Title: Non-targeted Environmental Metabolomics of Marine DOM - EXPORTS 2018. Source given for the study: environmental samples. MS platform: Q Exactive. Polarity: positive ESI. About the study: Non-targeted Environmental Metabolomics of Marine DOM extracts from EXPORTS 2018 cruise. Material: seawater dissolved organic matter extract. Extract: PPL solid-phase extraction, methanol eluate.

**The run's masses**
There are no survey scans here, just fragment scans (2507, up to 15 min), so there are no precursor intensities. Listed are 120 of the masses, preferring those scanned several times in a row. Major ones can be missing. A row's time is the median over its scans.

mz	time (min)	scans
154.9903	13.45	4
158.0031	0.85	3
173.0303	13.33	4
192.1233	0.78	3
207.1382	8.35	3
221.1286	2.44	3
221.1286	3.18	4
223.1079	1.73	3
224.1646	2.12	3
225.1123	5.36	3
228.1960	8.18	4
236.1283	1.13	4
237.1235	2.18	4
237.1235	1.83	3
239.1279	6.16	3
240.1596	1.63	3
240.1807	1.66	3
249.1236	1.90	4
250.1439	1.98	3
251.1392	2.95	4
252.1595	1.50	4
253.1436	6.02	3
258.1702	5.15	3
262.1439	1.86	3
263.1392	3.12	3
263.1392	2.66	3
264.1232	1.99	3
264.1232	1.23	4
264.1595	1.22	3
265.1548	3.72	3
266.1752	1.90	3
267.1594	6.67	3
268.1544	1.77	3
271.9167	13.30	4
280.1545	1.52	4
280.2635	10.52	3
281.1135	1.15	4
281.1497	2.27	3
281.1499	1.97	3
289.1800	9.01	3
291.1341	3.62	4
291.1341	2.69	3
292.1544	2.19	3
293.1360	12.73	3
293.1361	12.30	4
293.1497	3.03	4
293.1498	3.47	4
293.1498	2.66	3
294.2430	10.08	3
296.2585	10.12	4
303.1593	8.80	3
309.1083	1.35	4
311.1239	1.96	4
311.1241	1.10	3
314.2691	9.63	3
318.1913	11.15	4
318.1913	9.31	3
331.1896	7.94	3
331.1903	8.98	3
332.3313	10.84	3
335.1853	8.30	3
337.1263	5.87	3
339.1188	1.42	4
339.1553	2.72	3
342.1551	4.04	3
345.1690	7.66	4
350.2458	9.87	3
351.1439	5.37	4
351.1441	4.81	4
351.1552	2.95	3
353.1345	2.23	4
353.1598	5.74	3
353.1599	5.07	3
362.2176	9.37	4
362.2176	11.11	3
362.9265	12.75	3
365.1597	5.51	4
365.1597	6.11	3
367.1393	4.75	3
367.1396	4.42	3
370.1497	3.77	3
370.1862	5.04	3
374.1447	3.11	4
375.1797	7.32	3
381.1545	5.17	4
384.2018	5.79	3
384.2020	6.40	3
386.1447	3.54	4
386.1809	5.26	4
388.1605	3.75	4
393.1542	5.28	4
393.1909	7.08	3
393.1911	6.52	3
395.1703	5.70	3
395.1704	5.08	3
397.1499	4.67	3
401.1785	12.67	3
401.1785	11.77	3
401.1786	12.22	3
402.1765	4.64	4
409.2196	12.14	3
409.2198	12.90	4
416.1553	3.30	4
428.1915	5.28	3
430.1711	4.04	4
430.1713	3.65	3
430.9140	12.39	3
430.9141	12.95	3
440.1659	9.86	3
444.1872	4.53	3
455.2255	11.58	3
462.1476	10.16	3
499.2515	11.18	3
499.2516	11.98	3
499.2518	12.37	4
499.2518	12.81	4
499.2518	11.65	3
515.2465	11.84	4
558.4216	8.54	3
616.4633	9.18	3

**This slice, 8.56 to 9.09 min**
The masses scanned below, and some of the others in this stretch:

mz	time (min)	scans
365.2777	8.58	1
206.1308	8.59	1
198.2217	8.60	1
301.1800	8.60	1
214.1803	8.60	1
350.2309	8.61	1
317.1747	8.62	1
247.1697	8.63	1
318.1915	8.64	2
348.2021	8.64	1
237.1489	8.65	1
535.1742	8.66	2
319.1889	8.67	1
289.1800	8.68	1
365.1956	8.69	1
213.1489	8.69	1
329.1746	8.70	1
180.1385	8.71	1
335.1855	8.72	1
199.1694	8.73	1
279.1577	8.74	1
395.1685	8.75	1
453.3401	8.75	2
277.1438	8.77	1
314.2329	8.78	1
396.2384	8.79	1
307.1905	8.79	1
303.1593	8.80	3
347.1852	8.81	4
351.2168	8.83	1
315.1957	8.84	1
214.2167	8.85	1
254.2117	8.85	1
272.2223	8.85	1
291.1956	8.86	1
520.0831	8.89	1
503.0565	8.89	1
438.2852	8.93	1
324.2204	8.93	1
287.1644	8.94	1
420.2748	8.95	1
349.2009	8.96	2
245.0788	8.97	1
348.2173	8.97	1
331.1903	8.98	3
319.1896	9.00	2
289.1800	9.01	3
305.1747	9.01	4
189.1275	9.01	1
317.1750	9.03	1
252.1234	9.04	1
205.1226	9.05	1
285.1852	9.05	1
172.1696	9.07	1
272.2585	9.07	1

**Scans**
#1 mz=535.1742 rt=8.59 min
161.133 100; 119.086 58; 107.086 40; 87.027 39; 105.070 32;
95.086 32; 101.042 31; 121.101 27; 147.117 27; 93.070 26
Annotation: By mass alone: 161.133 C12H17+, 147.117 C11H15+, 121.101 C9H13+, 119.086 C9H11+, 107.086 C8H11+, 105.070 C8H9+, 95.086 C7H11+, 93.070 C7H9+. Candidate ion formulas, none certain: C25H31N2O9S+, score 0.26. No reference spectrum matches.

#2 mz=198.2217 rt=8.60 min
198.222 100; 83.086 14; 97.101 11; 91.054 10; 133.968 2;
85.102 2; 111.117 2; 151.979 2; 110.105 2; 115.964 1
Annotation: Composition C13H28N+; not identified further. Confidence 0.99.
Assigned peaks: 198.222: C13H28N+ precursor | 111.117: C8H15+ | 97.101: C7H13+ | 85.102: C6H13+ | 83.086: C6H11+

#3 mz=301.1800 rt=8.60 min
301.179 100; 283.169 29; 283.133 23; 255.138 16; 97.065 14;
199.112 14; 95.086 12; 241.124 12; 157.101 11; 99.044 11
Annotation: Composition C19H25O3+; not identified further. Confidence 1.00.
Assigned peaks: 301.179: C19H25O3+ precursor | 283.169: C19H23O2+ | 255.138: C17H19O2+ | 199.112: C14H15O+ | 157.101: C12H13+ | 99.044: C5H7O2+ | 97.065: C6H9O+ | 95.086: C7H11+

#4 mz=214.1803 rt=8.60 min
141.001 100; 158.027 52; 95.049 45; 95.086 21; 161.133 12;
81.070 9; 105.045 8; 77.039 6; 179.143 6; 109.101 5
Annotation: Composition C12H24NO2+; not identified further. Much of the strong signal is not assigned to this ion.

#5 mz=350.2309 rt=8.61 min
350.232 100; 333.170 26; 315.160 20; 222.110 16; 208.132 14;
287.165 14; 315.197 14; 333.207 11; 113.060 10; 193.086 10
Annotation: Best ion formula, uncertain: C18H33NNaO4+. This ion alone may not settle the call. Confidence 0.61.
Assigned peaks: 350.232: C18H33NNaO4+ precursor | 222.110: C10H17NNaO3+ | 208.132: C10H19NNaO2+ | 113.060: C6H9O2+

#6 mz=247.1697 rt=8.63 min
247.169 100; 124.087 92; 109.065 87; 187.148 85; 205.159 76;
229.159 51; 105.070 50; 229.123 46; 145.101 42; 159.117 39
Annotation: Composition C16H23O2+; not identified further. Confidence 1.00.
Assigned peaks: 247.169: C16H23O2+ precursor | 229.159: C16H21O+ | 205.159: C14H21O+ | 187.148: C14H19+ | 159.117: C12H15+ | 145.101: C11H13+ | 109.065: C7H9O+ | 105.070: C8H9+

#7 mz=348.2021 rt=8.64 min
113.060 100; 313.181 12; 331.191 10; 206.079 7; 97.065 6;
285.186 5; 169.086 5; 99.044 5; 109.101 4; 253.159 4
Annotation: Best ion formula, uncertain: C16H30NO7+. Confidence 0.57.
Assigned peaks: 169.086: C9H13O3+ | 113.060: C6H9O2+ | 109.101: C8H13+ | 99.044: C5H7O2+ | 97.065: C6H9O+
Possible structures for C16H26O7 [M+NH4]+ (probability): Tetraethylene glycol dimethacrylate, C=C(C)C(=O)OCCOCCOCCOCCOC(=O)C(=C)C, p=38% | none of these, p=62%

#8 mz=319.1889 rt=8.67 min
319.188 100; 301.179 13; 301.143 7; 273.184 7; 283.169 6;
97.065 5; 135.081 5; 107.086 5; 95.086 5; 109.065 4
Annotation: Losses from the precursor: H2O to 301.179, 2 H2O to 283.169, CH2O2 to 273.184. By mass alone: 135.081 C9H11O+, 109.065 C7H9O+, 107.086 C8H11+, 97.065 C6H9O+, 95.086 C7H11+. Formula: undetermined. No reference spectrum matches.

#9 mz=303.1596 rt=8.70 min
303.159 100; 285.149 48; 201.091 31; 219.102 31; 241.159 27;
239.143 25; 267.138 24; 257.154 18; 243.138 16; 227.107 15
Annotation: Composition C18H23O4+; not identified further. Confidence 1.00.
Assigned peaks: 303.159: C18H23O4+ precursor | 285.149: C18H21O3+ | 267.138: C18H19O2+ | 257.154: C17H21O2+ | 243.138: C16H19O2+ | 241.159: C17H21O+ | 239.143: C17H19O+ | 227.107: C15H15O2+ | 219.102: C13H15O3+ | 201.091: C13H13O2+

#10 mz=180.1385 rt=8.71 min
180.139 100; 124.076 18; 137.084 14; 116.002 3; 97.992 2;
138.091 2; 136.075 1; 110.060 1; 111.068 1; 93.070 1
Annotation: Composition C11H18NO+; not identified further. Confidence 1.00.
Assigned peaks: 180.139: C11H18NO+ precursor | 138.091: C8H12NO+ | 137.084: C8H11NO+• | 136.075: C8H10NO+ | 124.076: C7H10NO+ | 110.060: C6H8NO+

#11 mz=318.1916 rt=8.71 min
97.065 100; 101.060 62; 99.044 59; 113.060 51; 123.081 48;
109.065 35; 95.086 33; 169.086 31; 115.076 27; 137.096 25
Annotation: Likely formula C15H24O6 ([M+NH4]+, ion C15H28NO6+). Confidence 0.91.
Assigned peaks: 169.086: C9H13O3+ | 137.096: C9H13O+ | 115.076: C6H11O2+ | 113.060: C6H9O2+ | 109.065: C7H9O+ | 101.060: C5H9O2+ | 99.044: C5H7O2+ | 97.065: C6H9O+ | 95.086: C7H11+

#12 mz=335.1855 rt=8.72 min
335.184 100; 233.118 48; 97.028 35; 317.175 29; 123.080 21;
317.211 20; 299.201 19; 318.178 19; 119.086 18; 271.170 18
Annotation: Composition C19H27O5+; not identified further. Confidence 1.00.
Assigned peaks: 335.184: C19H27O5+ precursor | 317.175: C19H25O4+ | 271.170: C18H23O2+ | 233.118: C14H17O3+ | 119.086: C9H11+ | 97.028: C5H5O2+

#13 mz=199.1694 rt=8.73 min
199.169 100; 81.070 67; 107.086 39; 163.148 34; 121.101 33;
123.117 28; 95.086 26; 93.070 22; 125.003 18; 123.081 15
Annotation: Likely formula C12H22O2 ([M+H]+, ion C12H23O2+). Confidence 0.81.
Assigned peaks: 199.169: C12H23O2+ precursor | 163.148: C12H19+ | 123.117: C9H15+ | 121.101: C9H13+ | 107.086: C8H11+ | 95.086: C7H11+ | 93.070: C7H9+ | 81.070: C6H9+

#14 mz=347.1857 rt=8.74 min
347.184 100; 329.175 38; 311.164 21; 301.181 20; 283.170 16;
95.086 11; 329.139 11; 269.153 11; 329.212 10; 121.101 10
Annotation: Composition C20H27O5+; not identified further. Confidence 1.00.
Assigned peaks: 347.184: C20H27O5+ precursor | 329.175: C20H25O4+ | 311.164: C20H23O3+ | 301.181: C19H25O3+ | 283.170: C19H23O2+ | 269.153: C18H21O2+ | 121.101: C9H13+ | 95.086: C7H11+

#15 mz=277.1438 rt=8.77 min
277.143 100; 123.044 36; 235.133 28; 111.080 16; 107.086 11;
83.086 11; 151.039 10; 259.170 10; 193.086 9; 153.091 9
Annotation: Composition C16H21O4+; not identified further. Confidence 0.99.
Assigned peaks: 277.143: C16H21O4+ precursor | 235.133: C14H19O3+ | 193.086: C11H13O3+ | 153.091: C9H13O2+ | 151.039: C8H7O3+ | 123.044: C7H7O2+ | 111.080: C7H11O+ | 107.086: C8H11+ | 83.086: C6H11+

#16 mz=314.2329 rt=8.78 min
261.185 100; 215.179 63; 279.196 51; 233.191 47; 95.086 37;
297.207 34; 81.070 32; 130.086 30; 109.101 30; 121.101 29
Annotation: Composition C17H32NO4+; not identified further. Confidence 1.00.
Assigned peaks: 297.207: C17H29O4+ | 279.196: C17H27O3+ | 261.185: C17H25O2+ | 233.191: C16H25O+ | 215.179: C16H23+ | 121.101: C9H13+ | 109.101: C8H13+ | 95.086: C7H11+ | 81.070: C6H9+

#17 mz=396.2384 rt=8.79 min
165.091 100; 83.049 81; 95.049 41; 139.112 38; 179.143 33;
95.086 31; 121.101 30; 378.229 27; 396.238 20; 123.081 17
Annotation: Composition C21H34NO6+; not identified further. Confidence 1.00.
Assigned peaks: 396.238: C21H34NO6+ precursor | 378.229: C21H32NO5+ | 179.143: C12H19O+ | 165.091: C10H13O2+ | 139.112: C9H15O+ | 121.101: C9H13+ | 95.086: C7H11+ | 95.049: C6H7O+ | 83.049: C5H7O+

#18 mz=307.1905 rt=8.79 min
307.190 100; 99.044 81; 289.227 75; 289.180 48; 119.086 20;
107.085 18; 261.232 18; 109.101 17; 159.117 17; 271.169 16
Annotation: Composition C18H27O4+; not identified further. Confidence 1.00.
Assigned peaks: 307.190: C18H27O4+ precursor | 289.180: C18H25O3+ | 271.169: C18H23O2+ | 159.117: C12H15+ | 119.086: C9H11+ | 109.101: C8H13+ | 107.085: C8H11+ | 99.044: C5H7O2+

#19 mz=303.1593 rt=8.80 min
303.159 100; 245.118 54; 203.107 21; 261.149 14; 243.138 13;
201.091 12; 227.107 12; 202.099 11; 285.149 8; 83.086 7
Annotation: Composition C18H23O4+; not identified further. Confidence 1.00.
Assigned peaks: 303.159: C18H23O4+ precursor | 285.149: C18H21O3+ | 261.149: C16H21O3+ | 245.118: C15H17O3+ | 243.138: C16H19O2+ | 227.107: C15H15O2+ | 203.107: C13H15O2+ | 202.099: C13H14O2+• | 201.091: C13H13O2+ | 83.086: C6H11+

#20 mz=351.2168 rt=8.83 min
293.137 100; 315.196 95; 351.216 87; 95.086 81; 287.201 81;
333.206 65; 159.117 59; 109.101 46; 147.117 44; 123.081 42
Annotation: Likely formula C20H30O5 ([M+H]+, ion C20H31O5+). Confidence 0.93.
Assigned peaks: 351.216: C20H31O5+ precursor | 333.206: C20H29O4+ | 315.196: C20H27O3+ | 287.201: C19H27O2+ | 159.117: C12H15+ | 147.117: C11H15+ | 109.101: C8H13+ | 95.086: C7H11+

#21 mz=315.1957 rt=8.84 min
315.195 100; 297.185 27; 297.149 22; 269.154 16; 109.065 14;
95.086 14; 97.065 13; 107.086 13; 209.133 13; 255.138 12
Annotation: Appears at about the same time as scan 20, and together they fit one molecule, C20H30O5, as [M+H]+ there and [M+H-2H2O]+ here. The ion is then C20H27O3+.
Assigned peaks: 315.195: C20H27O3+ precursor | 297.185: C20H25O2+ | 269.154: C18H21O2+ | 255.138: C17H19O2+ | 209.133: C16H17+ | 109.065: C7H9O+ | 107.086: C8H11+ | 97.065: C6H9O+ | 95.086: C7H11+

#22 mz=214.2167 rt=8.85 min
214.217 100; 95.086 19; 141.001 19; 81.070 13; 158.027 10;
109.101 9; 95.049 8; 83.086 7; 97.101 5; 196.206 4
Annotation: Likely formula C13H27NO ([M+H]+, ion C13H28NO+). Confidence 0.88.
Assigned peaks: 214.217: C13H28NO+ precursor | 196.206: C13H26N+ | 109.101: C8H13+ | 97.101: C7H13+ | 95.086: C7H11+ | 83.086: C6H11+ | 81.070: C6H9+

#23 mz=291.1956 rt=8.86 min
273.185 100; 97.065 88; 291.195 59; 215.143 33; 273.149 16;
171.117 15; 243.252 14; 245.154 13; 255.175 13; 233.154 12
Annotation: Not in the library, but it fragments like medrysone (CC(=O)C1CCC2C3CC(C)=C4CC(=O)CCC4(C)C3C(O)CC12C) offset by -54.0470 = -C4H6. (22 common, 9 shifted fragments) So [M+H]+ of C18H26O3. The formula is firmer than the structure.
Assigned peaks: 291.195: C18H27O3+ precursor | 273.185: C18H25O2+ | 255.175: C18H23O+ | 215.143: C15H19O+ | 171.117: C13H15+ | 97.065: C6H9O+

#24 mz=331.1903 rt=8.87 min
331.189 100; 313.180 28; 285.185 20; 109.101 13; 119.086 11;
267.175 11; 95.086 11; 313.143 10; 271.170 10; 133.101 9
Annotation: Composition C20H27O4+; not identified further. Confidence 0.99.
Assigned peaks: 331.189: C20H27O4+ precursor | 313.180: C20H25O3+ | 285.185: C19H25O2+ | 271.170: C18H23O2+ | 267.175: C19H23O+ | 133.101: C10H13+ | 119.086: C9H11+ | 109.101: C8H13+ | 95.086: C7H11+

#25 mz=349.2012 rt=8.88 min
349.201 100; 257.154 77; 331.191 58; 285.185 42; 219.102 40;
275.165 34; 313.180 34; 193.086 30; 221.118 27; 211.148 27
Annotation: Composition C20H29O5+; not identified further. Confidence 1.00.
Assigned peaks: 349.201: C20H29O5+ precursor | 331.191: C20H27O4+ | 313.180: C20H25O3+ | 285.185: C19H25O2+ | 275.165: C17H23O3+ | 257.154: C17H21O2+ | 221.118: C13H17O3+ | 219.102: C13H15O3+ | 211.148: C16H19+ | 193.086: C11H13O3+

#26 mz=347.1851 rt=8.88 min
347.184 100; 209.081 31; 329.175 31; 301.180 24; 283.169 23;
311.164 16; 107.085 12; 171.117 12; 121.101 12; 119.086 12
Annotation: Composition C20H27O5+; not identified further. Confidence 1.00.
Assigned peaks: 347.184: C20H27O5+ precursor | 329.175: C20H25O4+ | 311.164: C20H23O3+ | 301.180: C19H25O3+ | 283.169: C19H23O2+ | 209.081: C11H13O4+ | 171.117: C13H15+ | 121.101: C9H13+ | 119.086: C9H11+ | 107.085: C8H11+

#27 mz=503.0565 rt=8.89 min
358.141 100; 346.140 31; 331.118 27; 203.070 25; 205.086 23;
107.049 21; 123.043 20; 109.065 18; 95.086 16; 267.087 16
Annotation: By mass alone: 109.065 C7H9O+, 107.049 C7H7O+, 95.086 C7H11+. Formula: undetermined. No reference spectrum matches.

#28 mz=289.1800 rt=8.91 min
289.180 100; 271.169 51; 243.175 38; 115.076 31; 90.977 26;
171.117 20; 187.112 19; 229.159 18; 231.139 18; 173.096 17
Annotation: Composition C18H25O3+; not identified further. Confidence 0.98.
Assigned peaks: 289.180: C18H25O3+ precursor | 271.169: C18H23O2+ | 243.175: C17H23O+ | 231.139: C15H19O2+ | 229.159: C16H21O+ | 187.112: C13H15O+ | 173.096: C12H13O+ | 171.117: C13H15+ | 115.076: C6H11O2+

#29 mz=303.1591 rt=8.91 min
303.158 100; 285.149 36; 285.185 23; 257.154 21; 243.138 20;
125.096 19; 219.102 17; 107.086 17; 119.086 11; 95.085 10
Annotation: Composition C18H23O4+; not identified further. Confidence 1.00.
Assigned peaks: 303.158: C18H23O4+ precursor | 285.149: C18H21O3+ | 257.154: C17H21O2+ | 243.138: C16H19O2+ | 219.102: C13H15O3+ | 125.096: C8H13O+ | 119.086: C9H11+ | 107.086: C8H11+ | 95.085: C7H11+

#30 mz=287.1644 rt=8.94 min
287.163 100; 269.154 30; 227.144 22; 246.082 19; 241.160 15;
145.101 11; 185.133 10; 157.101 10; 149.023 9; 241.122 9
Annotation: Composition C18H23O3+; not identified further. Confidence 1.00.
Assigned peaks: 287.163: C18H23O3+ precursor | 269.154: C18H21O2+ | 241.160: C17H21O+ | 241.122: C16H17O2+ | 227.144: C16H19O+ | 185.133: C14H17+ | 157.101: C12H13+ | 149.023: C8H5O3+ | 145.101: C11H13+

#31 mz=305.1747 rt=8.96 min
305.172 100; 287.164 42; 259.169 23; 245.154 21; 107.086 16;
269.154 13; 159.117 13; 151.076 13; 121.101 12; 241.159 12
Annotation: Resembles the [M+H]+ spectrum of Psilostachyin B (C=C1C(=O)OC2C1CCC(C)=C1CCC(=O)OC12C, m/z 263.1278); the precursor differs by +C3H6. (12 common, 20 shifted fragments) That gives C18H24O4 ([M+H]+). Treat the relationship as a lead only.
Assigned peaks: 305.172: C18H25O4+ precursor | 287.164: C18H23O3+ | 269.154: C18H21O2+ | 259.169: C17H23O2+ | 245.154: C16H21O2+ | 241.159: C17H21O+ | 159.117: C12H15+ | 121.101: C9H13+ | 107.086: C8H11+

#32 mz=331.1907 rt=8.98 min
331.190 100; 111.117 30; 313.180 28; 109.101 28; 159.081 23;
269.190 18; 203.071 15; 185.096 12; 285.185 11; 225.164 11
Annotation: Composition C20H27O4+; not identified further. Confidence 1.00.
Assigned peaks: 331.190: C20H27O4+ precursor | 313.180: C20H25O3+ | 285.185: C19H25O2+ | 269.190: C19H25O+ | 225.164: C17H21+ | 203.071: C12H11O3+ | 185.096: C13H13O+ | 159.081: C11H11O+ | 111.117: C8H15+ | 109.101: C8H13+

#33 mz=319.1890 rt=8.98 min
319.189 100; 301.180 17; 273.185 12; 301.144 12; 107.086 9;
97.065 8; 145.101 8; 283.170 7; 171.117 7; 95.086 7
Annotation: Composition C19H27O4+; not identified further. Confidence 1.00.
Assigned peaks: 319.189: C19H27O4+ precursor | 301.180: C19H25O3+ | 283.170: C19H23O2+ | 273.185: C18H25O2+ | 171.117: C13H15+ | 145.101: C11H13+ | 107.086: C8H11+ | 97.065: C6H9O+ | 95.086: C7H11+

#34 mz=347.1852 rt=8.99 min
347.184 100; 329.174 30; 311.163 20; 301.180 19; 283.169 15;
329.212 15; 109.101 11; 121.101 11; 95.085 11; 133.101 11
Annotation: Composition C20H27O5+; not identified further. Confidence 0.99.
Assigned peaks: 347.184: C20H27O5+ precursor | 329.174: C20H25O4+ | 311.163: C20H23O3+ | 301.180: C19H25O3+ | 283.169: C19H23O2+ | 133.101: C10H13+ | 121.101: C9H13+ | 109.101: C8H13+ | 95.085: C7H11+

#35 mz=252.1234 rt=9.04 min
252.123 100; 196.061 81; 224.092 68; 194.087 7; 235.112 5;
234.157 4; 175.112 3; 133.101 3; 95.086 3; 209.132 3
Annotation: Likely CCOC(=O)c1cc(C(=O)OCC)c(C)nc1C (C13H17NO4, [M+H]+). Confidence 0.72.
Assigned peaks: 252.123: C13H18NO4+ precursor | 224.092: C11H14NO4+ | 196.061: C9H10NO4+
Possible structures for C13H17NO4 [M+H]+ (probability): CCOC(=O)c1cc(C(=O)OCC)c(C)nc1C, p=72% | diethyl 2-ethylpyridine-3,5-dicarboxylate, CCOC(=O)c1cnc(CC)c(C(=O)OCC)c1, p=8% | none of these, p=20%

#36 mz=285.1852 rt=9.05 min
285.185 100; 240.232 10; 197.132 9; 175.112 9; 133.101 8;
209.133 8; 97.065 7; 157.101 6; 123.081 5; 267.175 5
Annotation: Composition C19H25O2+; not identified further. Confidence 1.00.
Assigned peaks: 285.185: C19H25O2+ precursor | 267.175: C19H23O+ | 209.133: C16H17+ | 197.132: C15H17+ | 175.112: C12H15O+ | 157.101: C12H13+ | 133.101: C10H13+ | 97.065: C6H9O+
Possible structures (probability): Androsta-4,6-diene-3,17-dione, CC12CCC3C(C=CC4=CC(=O)CCC43C)C1CCC2=O as [M+H]+, p=25% | 6beta-hydroxyandrost-4-ene-3,17-dione, CC12CCC3C(CC(O)C4=CC(=O)CCC43C)C1CCC2=O as [M+H-H2O]+, p=4% | CC12CCC3C4(C)CCC(=O)C=C4CCC3(O)C1CCC2=O as [M+H-H2O]+, p=3% | none of these, p=68%

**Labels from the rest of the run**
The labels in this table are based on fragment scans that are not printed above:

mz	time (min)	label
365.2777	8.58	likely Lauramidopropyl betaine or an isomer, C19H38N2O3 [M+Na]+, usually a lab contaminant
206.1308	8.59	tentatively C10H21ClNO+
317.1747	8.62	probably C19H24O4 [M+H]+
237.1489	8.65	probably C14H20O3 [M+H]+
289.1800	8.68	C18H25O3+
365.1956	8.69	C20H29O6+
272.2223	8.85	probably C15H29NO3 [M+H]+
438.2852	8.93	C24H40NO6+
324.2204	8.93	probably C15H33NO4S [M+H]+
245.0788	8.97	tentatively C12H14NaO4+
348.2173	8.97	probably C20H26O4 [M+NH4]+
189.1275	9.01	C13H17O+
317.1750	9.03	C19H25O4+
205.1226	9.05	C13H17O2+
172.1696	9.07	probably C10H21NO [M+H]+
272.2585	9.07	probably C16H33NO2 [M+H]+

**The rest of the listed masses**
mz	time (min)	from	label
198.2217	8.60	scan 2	C13H28N+
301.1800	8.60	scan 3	C19H25O3+
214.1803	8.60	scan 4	probably C12H24NO2+ (the spectrum may be mixed)
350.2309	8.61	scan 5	tentatively C18H33NNaO4+
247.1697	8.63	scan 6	C16H23O2+
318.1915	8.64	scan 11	probably C15H24O6 [M+NH4]+
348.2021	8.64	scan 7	tentatively C16H30NO7+
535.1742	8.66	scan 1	unlabelled
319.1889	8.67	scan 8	unlabelled
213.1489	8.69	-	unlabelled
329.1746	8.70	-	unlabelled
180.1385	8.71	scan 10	C11H18NO+
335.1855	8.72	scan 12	C19H27O5+
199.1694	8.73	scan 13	probably C12H22O2 [M+H]+
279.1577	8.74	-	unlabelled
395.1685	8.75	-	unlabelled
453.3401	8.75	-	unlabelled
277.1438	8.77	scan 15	C16H21O4+
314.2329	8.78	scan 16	C17H32NO4+
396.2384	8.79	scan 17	C21H34NO6+
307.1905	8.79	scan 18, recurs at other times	C18H27O4+ (perhaps background, or a peak's tail)
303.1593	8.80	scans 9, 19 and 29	C18H23O4+
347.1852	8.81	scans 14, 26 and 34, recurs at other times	C20H27O5+ (perhaps background, or a peak's tail)
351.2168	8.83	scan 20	probably C20H30O5 [M+H]+
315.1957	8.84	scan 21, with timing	probably [M+H-2H2O]+ of the molecule that gives 351.2168 (C20H30O5)
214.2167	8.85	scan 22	probably C13H27NO [M+H]+
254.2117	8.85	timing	probably [M+H-H2O]+ of the molecule that gives 272.2223 (C15H29NO3)
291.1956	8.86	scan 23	probably C18H26O3 [M+H]+
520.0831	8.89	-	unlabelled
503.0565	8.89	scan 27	unlabelled
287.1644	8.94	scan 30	C18H23O3+
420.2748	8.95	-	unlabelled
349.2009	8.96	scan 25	C20H29O5+
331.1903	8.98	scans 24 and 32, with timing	probably [M+H]+ of the molecule that gives 348.2173 (C20H26O4)
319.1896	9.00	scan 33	C19H27O4+
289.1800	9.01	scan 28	C18H25O3+
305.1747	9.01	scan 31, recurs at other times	probably C18H24O4 [M+H]+ (perhaps background, or a peak's tail)
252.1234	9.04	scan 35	likely CCOC(=O)c1cc(C(=O)OCC)c(C)nc1C, C13H17NO4 [M+H]+
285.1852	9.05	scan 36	C19H25O2+

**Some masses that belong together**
- At 8.83 min, 2 masses probably come from one molecule, C20H30O5: 351.2168 [M+H]+ and 315.1957 [M+H-2H2O]+.
- At 8.85 min, 2 masses probably come from one molecule, C15H29NO3: 272.2223 [M+H]+ and 254.2117 [M+H-H2O]+.
- At 8.97 min, 2 masses probably come from one molecule, C20H26O4: 348.2173 [M+NH4]+ and 331.1903 [M+H]+.